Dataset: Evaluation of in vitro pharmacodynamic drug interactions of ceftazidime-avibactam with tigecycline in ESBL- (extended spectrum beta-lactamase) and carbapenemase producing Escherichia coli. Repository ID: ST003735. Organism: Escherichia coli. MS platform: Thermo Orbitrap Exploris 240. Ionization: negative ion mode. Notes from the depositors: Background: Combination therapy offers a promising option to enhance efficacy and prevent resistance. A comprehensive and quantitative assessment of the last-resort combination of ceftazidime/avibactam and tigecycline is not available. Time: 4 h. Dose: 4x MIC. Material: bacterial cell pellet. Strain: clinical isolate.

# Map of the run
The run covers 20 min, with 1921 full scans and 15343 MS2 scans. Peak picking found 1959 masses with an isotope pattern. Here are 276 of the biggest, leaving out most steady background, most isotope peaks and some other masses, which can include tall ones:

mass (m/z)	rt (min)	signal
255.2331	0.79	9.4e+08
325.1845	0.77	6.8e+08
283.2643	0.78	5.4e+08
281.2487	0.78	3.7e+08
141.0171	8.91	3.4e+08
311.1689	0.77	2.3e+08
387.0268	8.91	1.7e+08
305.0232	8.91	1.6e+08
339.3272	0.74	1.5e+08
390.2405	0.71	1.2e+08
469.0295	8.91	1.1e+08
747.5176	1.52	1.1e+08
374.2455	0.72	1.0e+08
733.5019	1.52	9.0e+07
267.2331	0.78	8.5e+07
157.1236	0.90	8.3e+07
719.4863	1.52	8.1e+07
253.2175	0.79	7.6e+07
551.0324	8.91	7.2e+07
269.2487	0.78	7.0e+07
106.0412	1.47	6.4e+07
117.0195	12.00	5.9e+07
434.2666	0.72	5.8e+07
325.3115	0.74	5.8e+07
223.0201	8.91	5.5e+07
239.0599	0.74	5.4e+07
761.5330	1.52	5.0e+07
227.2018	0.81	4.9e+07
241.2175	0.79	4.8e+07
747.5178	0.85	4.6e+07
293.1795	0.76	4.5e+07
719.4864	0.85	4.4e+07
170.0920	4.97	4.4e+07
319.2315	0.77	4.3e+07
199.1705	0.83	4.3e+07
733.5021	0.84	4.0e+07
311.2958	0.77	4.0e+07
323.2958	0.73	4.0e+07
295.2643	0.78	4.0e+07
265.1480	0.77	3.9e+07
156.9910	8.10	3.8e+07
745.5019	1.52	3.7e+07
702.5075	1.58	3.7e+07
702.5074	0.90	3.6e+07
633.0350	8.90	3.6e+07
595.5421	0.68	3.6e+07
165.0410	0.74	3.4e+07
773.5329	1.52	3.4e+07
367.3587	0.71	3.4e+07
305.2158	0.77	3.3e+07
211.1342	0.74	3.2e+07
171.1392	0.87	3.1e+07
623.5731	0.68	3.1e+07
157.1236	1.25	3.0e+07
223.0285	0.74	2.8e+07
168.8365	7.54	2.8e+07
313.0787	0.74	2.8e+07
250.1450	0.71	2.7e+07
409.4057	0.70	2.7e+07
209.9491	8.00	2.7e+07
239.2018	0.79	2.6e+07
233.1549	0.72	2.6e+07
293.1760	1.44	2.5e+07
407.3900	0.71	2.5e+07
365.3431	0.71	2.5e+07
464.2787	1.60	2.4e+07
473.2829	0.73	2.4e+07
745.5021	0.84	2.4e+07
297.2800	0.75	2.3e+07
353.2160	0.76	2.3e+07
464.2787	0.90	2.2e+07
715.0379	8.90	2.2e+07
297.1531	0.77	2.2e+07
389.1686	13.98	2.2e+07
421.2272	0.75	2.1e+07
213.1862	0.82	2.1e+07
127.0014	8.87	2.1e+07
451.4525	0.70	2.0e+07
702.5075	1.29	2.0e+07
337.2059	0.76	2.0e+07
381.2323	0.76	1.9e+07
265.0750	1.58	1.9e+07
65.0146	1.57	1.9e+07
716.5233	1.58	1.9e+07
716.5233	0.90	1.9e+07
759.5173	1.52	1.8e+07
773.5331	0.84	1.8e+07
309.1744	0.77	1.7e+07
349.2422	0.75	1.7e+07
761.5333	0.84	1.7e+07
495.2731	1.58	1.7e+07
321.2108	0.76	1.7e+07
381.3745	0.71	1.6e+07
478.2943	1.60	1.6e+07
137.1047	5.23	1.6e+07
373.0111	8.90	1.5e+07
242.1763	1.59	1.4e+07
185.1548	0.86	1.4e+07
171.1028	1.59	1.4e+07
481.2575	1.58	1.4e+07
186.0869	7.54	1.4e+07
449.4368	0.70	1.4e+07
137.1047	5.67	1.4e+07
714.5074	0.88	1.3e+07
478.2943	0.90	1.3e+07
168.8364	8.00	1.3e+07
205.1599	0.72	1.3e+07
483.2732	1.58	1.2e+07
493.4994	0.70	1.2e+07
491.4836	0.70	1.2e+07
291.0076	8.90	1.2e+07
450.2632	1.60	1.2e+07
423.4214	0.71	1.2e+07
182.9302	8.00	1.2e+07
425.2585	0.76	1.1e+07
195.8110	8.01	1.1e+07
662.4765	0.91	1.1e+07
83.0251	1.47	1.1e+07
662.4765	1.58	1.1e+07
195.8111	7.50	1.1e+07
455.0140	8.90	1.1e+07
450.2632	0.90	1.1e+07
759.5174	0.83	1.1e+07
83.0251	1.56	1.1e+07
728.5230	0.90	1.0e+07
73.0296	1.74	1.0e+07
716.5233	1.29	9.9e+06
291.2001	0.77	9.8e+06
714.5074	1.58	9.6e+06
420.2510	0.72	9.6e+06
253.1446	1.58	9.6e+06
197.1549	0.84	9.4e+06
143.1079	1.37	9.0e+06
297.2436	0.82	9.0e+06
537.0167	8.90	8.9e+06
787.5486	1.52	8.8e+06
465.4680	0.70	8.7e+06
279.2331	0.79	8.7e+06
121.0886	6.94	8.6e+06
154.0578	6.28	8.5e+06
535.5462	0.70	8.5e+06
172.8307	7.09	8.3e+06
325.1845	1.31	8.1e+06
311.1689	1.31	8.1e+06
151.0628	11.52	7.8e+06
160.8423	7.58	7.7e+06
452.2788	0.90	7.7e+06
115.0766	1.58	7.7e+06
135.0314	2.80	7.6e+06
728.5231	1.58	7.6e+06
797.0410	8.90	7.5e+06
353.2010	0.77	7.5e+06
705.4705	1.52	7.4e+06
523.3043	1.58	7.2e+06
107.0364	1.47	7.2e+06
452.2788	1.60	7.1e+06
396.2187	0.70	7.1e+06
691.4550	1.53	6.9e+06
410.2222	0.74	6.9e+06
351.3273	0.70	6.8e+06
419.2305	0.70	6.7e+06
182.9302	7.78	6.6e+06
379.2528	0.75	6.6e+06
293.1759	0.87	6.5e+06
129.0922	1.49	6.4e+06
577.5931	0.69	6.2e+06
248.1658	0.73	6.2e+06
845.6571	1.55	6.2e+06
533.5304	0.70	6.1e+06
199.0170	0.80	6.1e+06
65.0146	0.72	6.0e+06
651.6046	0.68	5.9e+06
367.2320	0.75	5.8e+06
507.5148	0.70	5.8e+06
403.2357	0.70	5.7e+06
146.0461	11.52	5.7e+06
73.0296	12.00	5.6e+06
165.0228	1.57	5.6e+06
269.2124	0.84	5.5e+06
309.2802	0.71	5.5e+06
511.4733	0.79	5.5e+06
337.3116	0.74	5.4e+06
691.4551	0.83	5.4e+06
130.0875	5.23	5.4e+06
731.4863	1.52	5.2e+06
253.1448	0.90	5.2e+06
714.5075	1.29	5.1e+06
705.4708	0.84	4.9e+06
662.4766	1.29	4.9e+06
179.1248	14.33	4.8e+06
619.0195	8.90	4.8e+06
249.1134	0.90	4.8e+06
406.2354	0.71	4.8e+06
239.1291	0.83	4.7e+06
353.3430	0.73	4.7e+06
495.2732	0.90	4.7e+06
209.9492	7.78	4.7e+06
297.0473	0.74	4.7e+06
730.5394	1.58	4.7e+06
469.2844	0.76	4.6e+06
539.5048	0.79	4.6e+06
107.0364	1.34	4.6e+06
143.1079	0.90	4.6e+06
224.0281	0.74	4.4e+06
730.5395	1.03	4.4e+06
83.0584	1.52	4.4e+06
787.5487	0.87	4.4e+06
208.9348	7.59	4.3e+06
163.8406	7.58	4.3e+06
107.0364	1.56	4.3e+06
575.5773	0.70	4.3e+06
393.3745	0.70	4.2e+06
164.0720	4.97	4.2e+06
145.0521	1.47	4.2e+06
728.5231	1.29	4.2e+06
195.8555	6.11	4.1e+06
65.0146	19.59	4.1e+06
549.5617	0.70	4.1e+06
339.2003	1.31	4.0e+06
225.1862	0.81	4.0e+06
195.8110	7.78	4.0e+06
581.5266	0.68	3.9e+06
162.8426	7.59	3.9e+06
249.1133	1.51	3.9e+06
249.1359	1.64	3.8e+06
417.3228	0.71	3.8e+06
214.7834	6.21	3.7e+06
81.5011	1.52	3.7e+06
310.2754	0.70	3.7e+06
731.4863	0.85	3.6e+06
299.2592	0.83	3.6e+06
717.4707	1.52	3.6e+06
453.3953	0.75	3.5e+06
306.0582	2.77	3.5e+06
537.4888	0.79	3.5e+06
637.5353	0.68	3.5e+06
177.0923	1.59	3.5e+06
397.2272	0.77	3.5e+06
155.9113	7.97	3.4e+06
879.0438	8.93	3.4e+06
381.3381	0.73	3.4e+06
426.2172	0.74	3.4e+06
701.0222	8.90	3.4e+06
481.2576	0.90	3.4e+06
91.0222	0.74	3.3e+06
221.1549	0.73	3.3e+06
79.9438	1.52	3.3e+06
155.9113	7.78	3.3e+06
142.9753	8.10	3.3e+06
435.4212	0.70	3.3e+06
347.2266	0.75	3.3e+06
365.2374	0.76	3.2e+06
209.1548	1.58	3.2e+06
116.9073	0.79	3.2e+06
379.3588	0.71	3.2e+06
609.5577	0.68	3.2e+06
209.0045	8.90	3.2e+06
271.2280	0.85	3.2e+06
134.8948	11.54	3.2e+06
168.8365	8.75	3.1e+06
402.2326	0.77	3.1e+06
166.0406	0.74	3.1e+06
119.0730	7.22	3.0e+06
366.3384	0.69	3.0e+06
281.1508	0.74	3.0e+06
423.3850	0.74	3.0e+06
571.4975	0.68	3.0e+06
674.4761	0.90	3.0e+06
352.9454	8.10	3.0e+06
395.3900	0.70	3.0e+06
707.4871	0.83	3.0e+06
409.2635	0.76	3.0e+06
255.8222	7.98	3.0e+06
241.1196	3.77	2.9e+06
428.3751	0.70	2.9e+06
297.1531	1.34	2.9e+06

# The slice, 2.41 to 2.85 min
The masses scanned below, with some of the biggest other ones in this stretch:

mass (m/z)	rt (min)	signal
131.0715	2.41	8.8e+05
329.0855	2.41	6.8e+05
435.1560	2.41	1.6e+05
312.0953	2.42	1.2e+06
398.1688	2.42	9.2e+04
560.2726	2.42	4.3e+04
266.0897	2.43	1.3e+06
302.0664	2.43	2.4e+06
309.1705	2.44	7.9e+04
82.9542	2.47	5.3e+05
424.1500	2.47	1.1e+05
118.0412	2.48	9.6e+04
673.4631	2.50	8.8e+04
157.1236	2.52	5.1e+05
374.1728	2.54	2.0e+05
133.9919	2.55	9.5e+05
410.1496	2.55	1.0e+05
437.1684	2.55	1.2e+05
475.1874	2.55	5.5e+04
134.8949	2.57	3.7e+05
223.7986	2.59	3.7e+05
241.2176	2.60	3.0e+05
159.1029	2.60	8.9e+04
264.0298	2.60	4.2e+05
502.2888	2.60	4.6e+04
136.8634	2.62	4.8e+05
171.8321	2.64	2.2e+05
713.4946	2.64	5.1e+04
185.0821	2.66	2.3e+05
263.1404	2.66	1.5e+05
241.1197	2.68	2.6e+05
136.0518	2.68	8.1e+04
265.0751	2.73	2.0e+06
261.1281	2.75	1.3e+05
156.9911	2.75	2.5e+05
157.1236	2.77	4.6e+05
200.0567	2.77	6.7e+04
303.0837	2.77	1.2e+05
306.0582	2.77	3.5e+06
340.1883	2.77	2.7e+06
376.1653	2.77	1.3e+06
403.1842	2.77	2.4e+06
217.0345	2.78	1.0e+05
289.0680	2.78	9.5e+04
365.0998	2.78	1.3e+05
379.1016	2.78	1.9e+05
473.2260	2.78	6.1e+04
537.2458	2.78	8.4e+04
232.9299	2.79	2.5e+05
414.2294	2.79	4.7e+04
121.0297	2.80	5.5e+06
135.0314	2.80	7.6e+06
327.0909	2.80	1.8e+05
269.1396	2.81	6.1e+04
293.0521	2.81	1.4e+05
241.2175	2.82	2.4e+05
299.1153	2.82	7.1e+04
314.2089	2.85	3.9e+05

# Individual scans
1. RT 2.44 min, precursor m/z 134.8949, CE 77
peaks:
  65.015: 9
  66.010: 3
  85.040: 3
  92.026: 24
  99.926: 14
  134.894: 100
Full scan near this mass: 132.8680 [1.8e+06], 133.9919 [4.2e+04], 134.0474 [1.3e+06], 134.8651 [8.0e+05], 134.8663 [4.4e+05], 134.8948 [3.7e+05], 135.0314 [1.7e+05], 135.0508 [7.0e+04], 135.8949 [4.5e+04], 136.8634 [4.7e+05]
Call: Unassigned. The spectrum may be mixed.

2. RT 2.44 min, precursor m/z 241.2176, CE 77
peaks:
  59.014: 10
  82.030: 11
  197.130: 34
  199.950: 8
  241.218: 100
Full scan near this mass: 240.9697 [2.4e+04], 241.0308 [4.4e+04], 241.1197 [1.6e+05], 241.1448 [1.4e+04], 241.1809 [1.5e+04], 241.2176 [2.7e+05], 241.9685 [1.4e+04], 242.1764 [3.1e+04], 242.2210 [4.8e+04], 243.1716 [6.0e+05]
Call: Likely formula C15H30O2 ([M-H]-, ion C15H29O2-).

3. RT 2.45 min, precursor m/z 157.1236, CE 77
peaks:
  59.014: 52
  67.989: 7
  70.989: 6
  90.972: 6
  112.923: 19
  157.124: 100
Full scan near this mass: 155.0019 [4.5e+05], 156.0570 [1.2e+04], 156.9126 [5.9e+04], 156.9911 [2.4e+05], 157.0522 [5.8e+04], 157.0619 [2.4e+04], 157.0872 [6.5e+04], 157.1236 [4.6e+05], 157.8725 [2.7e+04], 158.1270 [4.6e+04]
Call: Likely formula C9H18O2 ([M-H]-, ion C9H17O2-). The spectrum may be mixed.
Fragment ions:
  157.124: C9H17O2- precursor
  59.014: C2H3O2- (loss of C7H14)
Ranked candidates for C9H18O2 [M-H]-:
  32% Heptyl acetate, CCCCCCCOC(C)=O
  68% other

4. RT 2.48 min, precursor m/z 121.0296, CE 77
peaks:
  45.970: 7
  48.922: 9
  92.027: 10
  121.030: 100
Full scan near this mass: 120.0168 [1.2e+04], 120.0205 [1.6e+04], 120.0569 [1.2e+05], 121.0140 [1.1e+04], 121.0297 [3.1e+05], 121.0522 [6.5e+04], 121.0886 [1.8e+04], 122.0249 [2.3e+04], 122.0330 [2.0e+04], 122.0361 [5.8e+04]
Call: Ion formula C7H5O2-; adduct and structure open. May be an in-source fragment.

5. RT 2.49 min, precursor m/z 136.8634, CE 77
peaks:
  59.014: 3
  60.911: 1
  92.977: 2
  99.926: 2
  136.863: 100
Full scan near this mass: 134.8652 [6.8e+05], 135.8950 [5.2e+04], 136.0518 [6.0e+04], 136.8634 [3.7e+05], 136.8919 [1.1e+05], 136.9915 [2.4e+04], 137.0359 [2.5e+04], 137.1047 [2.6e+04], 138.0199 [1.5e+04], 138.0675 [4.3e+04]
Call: Likely inorganic or metal-containing ion. This scan alone may not settle the call.

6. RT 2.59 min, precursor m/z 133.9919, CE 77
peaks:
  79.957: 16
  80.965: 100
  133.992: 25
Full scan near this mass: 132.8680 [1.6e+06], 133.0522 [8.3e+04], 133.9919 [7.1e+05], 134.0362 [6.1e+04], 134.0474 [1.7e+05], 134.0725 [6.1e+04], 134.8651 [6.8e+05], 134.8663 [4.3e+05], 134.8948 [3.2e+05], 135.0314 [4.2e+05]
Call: [M-H]- of C3H5NO3S, probably 2-cyanoethanesulfonic acid, N#CCCS(=O)(=O)O. Class: Organic sulfonic acids and derivatives.
Fragment ions:
  133.992: C3H4NO3S- precursor
  80.965: HO3S- (loss of C3H3N)
Ranked candidates for C3H5NO3S [M-H]-:
  78% 2-cyanoethanesulfonic acid, N#CCCS(=O)(=O)O
  22% other

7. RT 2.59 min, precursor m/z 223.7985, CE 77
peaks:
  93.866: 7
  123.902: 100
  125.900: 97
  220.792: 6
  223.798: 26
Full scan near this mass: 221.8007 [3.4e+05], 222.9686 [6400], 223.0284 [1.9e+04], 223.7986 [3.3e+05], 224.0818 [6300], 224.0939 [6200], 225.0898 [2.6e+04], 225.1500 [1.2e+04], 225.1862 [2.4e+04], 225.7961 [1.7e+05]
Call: Likely inorganic or metal-containing ion.

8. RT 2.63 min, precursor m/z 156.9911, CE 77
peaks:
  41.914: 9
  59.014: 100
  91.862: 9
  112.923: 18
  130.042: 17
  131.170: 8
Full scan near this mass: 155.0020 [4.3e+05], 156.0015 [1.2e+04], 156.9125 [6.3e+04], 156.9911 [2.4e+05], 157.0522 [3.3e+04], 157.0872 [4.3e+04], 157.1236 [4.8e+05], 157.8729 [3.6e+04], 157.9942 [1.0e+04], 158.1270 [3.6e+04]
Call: Losses from the precursor: H3PO4 to 59.014. The spectrum may be mixed.

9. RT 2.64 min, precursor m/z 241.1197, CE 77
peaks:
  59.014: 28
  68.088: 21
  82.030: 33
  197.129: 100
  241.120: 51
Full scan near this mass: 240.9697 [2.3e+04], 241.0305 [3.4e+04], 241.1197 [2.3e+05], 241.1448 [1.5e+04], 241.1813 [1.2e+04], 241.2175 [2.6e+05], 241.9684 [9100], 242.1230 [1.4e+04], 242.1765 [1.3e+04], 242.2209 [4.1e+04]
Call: Likely formula C11H18N2O4 ([M-H]-, ion C11H17N2O4-). The spectrum may be mixed.
Fragment ions:
  241.120: C11H17N2O4- precursor
  197.129: C10H17N2O2- (loss of CO2)
  82.030: C4H4NO-
  59.014: C2H3O2-
Ranked candidates for C11H18N2O4 [M-H]-:
  37% Pyroglutamylleucine, CC(C)CC(NC(=O)C1CCC(=O)N1)C(=O)O
  63% other

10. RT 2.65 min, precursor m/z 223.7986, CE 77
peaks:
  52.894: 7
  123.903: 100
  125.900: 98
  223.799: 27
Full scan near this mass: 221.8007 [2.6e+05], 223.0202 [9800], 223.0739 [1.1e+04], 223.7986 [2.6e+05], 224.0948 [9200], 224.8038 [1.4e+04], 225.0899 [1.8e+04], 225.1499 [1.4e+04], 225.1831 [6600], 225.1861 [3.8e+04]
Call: Likely inorganic or metal-containing ion. This scan alone may not settle the call.

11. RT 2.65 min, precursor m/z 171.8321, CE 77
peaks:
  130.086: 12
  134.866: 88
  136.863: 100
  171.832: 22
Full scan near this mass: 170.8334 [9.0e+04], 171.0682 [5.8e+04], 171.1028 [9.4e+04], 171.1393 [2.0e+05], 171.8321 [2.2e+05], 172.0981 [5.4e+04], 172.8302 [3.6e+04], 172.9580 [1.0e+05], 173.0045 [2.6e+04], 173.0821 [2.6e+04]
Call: Likely inorganic or metal-containing ion. This scan alone may not settle the call.

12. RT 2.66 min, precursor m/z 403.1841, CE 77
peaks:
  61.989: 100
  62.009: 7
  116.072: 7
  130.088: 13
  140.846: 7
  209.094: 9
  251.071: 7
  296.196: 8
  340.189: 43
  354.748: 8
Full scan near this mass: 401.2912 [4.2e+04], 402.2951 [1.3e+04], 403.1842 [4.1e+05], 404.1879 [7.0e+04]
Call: Unassigned.

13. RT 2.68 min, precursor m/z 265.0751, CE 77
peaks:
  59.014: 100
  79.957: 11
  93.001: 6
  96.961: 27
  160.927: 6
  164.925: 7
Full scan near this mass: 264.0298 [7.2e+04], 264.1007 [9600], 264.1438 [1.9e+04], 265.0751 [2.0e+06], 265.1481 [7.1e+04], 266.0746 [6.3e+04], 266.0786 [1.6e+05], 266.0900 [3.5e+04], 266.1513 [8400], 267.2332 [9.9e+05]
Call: Likely formula C10H18O6S ([M-H]-, ion C10H17O6S-). This scan alone may not settle the call.
Fragment ions:
  96.961: HO4S-
  93.001: C2H5O2S-
  59.014: C2H3O2-

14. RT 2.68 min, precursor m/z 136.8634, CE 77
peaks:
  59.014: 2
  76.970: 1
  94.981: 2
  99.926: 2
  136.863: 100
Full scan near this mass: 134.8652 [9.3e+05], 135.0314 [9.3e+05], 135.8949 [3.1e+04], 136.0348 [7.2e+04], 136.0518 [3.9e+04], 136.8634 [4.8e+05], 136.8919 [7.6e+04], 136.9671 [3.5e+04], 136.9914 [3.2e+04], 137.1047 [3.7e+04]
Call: Likely inorganic or metal-containing ion.

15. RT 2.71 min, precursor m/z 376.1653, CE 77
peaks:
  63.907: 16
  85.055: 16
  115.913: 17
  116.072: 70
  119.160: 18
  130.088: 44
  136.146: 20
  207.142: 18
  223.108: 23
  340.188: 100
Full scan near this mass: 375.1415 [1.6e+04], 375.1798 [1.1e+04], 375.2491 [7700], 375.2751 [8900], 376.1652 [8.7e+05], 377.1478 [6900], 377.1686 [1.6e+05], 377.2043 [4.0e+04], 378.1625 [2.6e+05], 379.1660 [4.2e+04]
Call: Likely formula C16H27N3O5 ([M+Cl]-, ion C16H27ClN3O5-). This ion alone may not settle the call.
Fragment ions:
  340.188: C16H26N3O5- (loss of HCl)
  130.088: C6H12NO2-
  116.072: C5H10NO2-

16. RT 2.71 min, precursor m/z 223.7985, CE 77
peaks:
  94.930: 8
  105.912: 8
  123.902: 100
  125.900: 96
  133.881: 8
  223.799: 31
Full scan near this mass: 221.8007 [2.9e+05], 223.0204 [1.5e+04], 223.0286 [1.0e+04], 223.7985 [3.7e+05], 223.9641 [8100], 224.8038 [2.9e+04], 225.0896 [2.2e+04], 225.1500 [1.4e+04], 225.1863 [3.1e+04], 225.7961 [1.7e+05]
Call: Likely inorganic or metal-containing ion. This scan alone may not settle the call.

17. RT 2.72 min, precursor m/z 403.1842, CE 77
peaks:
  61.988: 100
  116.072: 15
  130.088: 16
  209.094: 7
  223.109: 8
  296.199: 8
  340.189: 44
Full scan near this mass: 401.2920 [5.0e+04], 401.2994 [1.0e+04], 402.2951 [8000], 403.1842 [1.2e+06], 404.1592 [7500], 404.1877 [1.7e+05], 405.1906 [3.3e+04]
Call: Appears at about the same time as scan 15, and the two masses fit one molecule, C16H27N3O5, as [M+Cl]- there and [M+NO3]- here. Without that clue: Formula candidates: C16H27N4O8- 0.42; C17H31N4O3S2- 0.09.

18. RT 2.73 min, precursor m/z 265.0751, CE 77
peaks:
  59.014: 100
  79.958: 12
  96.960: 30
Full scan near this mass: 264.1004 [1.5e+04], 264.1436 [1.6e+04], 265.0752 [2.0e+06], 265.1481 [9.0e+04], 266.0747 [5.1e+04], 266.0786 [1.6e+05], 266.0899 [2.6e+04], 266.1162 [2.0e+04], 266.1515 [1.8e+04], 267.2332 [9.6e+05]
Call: Likely formula C10H18O6S ([M-H]-, ion C10H17O6S-). This scan alone may not settle the call.
Fragment ions:
  96.960: HO4S-
  59.014: C2H3O2-

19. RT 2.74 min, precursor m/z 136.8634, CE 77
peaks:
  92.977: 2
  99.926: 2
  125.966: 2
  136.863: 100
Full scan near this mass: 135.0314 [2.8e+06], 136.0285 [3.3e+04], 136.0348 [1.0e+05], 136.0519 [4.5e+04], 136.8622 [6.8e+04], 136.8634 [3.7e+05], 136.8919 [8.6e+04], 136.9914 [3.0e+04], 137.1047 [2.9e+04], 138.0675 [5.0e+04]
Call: Likely inorganic or metal-containing ion. This scan alone may not settle the call.

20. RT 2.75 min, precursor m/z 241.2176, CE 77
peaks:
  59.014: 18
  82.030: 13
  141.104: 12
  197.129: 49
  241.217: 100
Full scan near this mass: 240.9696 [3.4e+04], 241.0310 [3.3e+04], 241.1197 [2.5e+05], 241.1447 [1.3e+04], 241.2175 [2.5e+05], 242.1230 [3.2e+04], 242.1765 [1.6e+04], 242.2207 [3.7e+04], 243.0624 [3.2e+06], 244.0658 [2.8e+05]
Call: Ion formula probably C15H29O2-. The spectrum may be mixed.

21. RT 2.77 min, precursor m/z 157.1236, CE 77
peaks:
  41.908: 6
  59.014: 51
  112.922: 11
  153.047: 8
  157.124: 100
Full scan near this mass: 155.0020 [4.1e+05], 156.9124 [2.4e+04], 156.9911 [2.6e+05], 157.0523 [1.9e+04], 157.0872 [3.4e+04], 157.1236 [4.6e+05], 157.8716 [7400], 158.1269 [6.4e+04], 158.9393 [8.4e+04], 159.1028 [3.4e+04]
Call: Likely formula C9H18O2 ([M-H]-, ion C9H17O2-).
Fragment ions:
  157.124: C9H17O2- precursor
  59.014: C2H3O2- (loss of C7H14)
Ranked candidates for C9H18O2 [M-H]-:
  32% Heptyl acetate, CCCCCCCOC(C)=O
  68% other

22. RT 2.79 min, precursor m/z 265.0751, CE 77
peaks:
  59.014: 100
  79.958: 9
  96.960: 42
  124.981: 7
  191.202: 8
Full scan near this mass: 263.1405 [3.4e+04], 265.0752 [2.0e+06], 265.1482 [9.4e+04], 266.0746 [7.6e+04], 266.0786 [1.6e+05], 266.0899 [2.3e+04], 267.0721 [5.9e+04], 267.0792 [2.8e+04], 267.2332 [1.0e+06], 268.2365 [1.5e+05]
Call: Likely formula C10H18O6S ([M-H]-, ion C10H17O6S-). This scan alone may not settle the call.
Fragment ions:
  96.960: HO4S-
  59.014: C2H3O2-

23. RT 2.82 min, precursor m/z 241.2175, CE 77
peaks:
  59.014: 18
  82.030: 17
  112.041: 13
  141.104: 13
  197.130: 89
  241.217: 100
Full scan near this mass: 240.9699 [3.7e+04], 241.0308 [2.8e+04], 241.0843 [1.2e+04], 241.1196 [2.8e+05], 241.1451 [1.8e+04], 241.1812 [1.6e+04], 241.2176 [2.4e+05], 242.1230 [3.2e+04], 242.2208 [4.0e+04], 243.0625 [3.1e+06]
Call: Ion formula probably C15H29O2-. The spectrum may be mixed.

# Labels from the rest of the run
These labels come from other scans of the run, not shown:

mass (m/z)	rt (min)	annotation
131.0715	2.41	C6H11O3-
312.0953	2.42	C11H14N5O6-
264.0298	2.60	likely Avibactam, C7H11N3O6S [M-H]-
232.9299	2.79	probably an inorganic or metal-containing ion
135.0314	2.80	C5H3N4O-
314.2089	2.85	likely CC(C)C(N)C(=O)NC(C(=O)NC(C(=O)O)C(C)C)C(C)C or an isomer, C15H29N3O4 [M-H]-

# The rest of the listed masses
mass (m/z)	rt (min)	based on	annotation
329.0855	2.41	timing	probably [M+NO3]- of the molecule that gives 312.0953 (C10H13N5O4)
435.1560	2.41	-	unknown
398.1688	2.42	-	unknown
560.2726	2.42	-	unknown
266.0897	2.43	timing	probably [M-H]- of the molecule that gives 312.0953 (C10H13N5O4)
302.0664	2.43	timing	probably [M+Cl]- of the molecule that gives 312.0953 (C10H13N5O4)
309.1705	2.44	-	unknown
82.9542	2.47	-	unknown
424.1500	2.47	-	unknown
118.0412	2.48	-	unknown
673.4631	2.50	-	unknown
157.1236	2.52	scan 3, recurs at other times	probably C9H18O2 [M-H]- (the spectrum may be mixed) (perhaps background, or a peak's tail)
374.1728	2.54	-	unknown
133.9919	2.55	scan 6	likely 2-cyanoethanesulfonic acid, C3H5NO3S [M-H]-
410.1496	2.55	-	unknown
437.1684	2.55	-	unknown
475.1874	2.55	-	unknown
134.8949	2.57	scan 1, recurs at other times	unknown (perhaps background, or a peak's tail)
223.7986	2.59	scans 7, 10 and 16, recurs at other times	probably an inorganic or metal-containing ion (perhaps background, or a peak's tail)
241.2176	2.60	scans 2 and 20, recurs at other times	probably C15H30O2 [M-H]- (perhaps background, or a peak's tail)
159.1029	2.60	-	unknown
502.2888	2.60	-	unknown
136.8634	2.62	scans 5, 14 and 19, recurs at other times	probably an inorganic or metal-containing ion (perhaps background, or a peak's tail)
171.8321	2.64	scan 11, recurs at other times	probably an inorganic or metal-containing ion (perhaps background, or a peak's tail)
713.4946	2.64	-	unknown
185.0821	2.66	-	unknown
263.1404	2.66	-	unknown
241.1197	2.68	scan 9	probably C11H18N2O4 [M-H]- (the spectrum may be mixed)
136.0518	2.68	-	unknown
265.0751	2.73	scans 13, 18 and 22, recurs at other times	probably C10H18O6S [M-H]- (perhaps background, or a peak's tail)
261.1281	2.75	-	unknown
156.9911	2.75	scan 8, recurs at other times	unknown (perhaps background, or a peak's tail)
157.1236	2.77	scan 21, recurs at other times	probably C9H18O2 [M-H]- (perhaps background, or a peak's tail)
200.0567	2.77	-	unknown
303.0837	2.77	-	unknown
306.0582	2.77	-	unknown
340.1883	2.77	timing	probably [M-H]- of the molecule that gives 376.1653 (C16H27N3O5)
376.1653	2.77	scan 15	probably C16H27N3O5 [M+Cl]-
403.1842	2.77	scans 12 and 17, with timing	probably [M+NO3]- of the molecule that gives 376.1653 (C16H27N3O5)
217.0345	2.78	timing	probably [M-H+CH3COONa]- of the molecule that gives 135.0314 (C5H4N4O)
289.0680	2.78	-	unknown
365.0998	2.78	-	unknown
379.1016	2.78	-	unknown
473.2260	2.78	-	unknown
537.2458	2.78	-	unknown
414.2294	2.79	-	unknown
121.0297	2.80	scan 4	probably C7H5O2-
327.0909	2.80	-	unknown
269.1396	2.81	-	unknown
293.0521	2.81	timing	probably [2M+Na-2H]- of the molecule that gives 135.0314 (C5H4N4O)
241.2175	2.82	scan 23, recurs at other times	tentatively C15H29O2- (the spectrum may be mixed) (perhaps background, or a peak's tail)
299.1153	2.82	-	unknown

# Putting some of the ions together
- At 2.42 min, 4 masses probably come from one molecule, C10H13N5O4: 312.0953 [M+HCOO]-, 266.0897 [M-H]-, 302.0664 [M+Cl]- and 329.0855 [M+NO3]-.
- At 2.77 min, 3 masses probably come from one molecule, C16H27N3O5: 376.1653 [M+Cl]-, 340.1883 [M-H]- and 403.1842 [M+NO3]-.
- At 2.80 min, 3 masses probably come from one molecule, C5H4N4O: 135.0314 [M-H]-, 217.0345 [M-H+CH3COONa]- and 293.0521 [2M+Na-2H]-.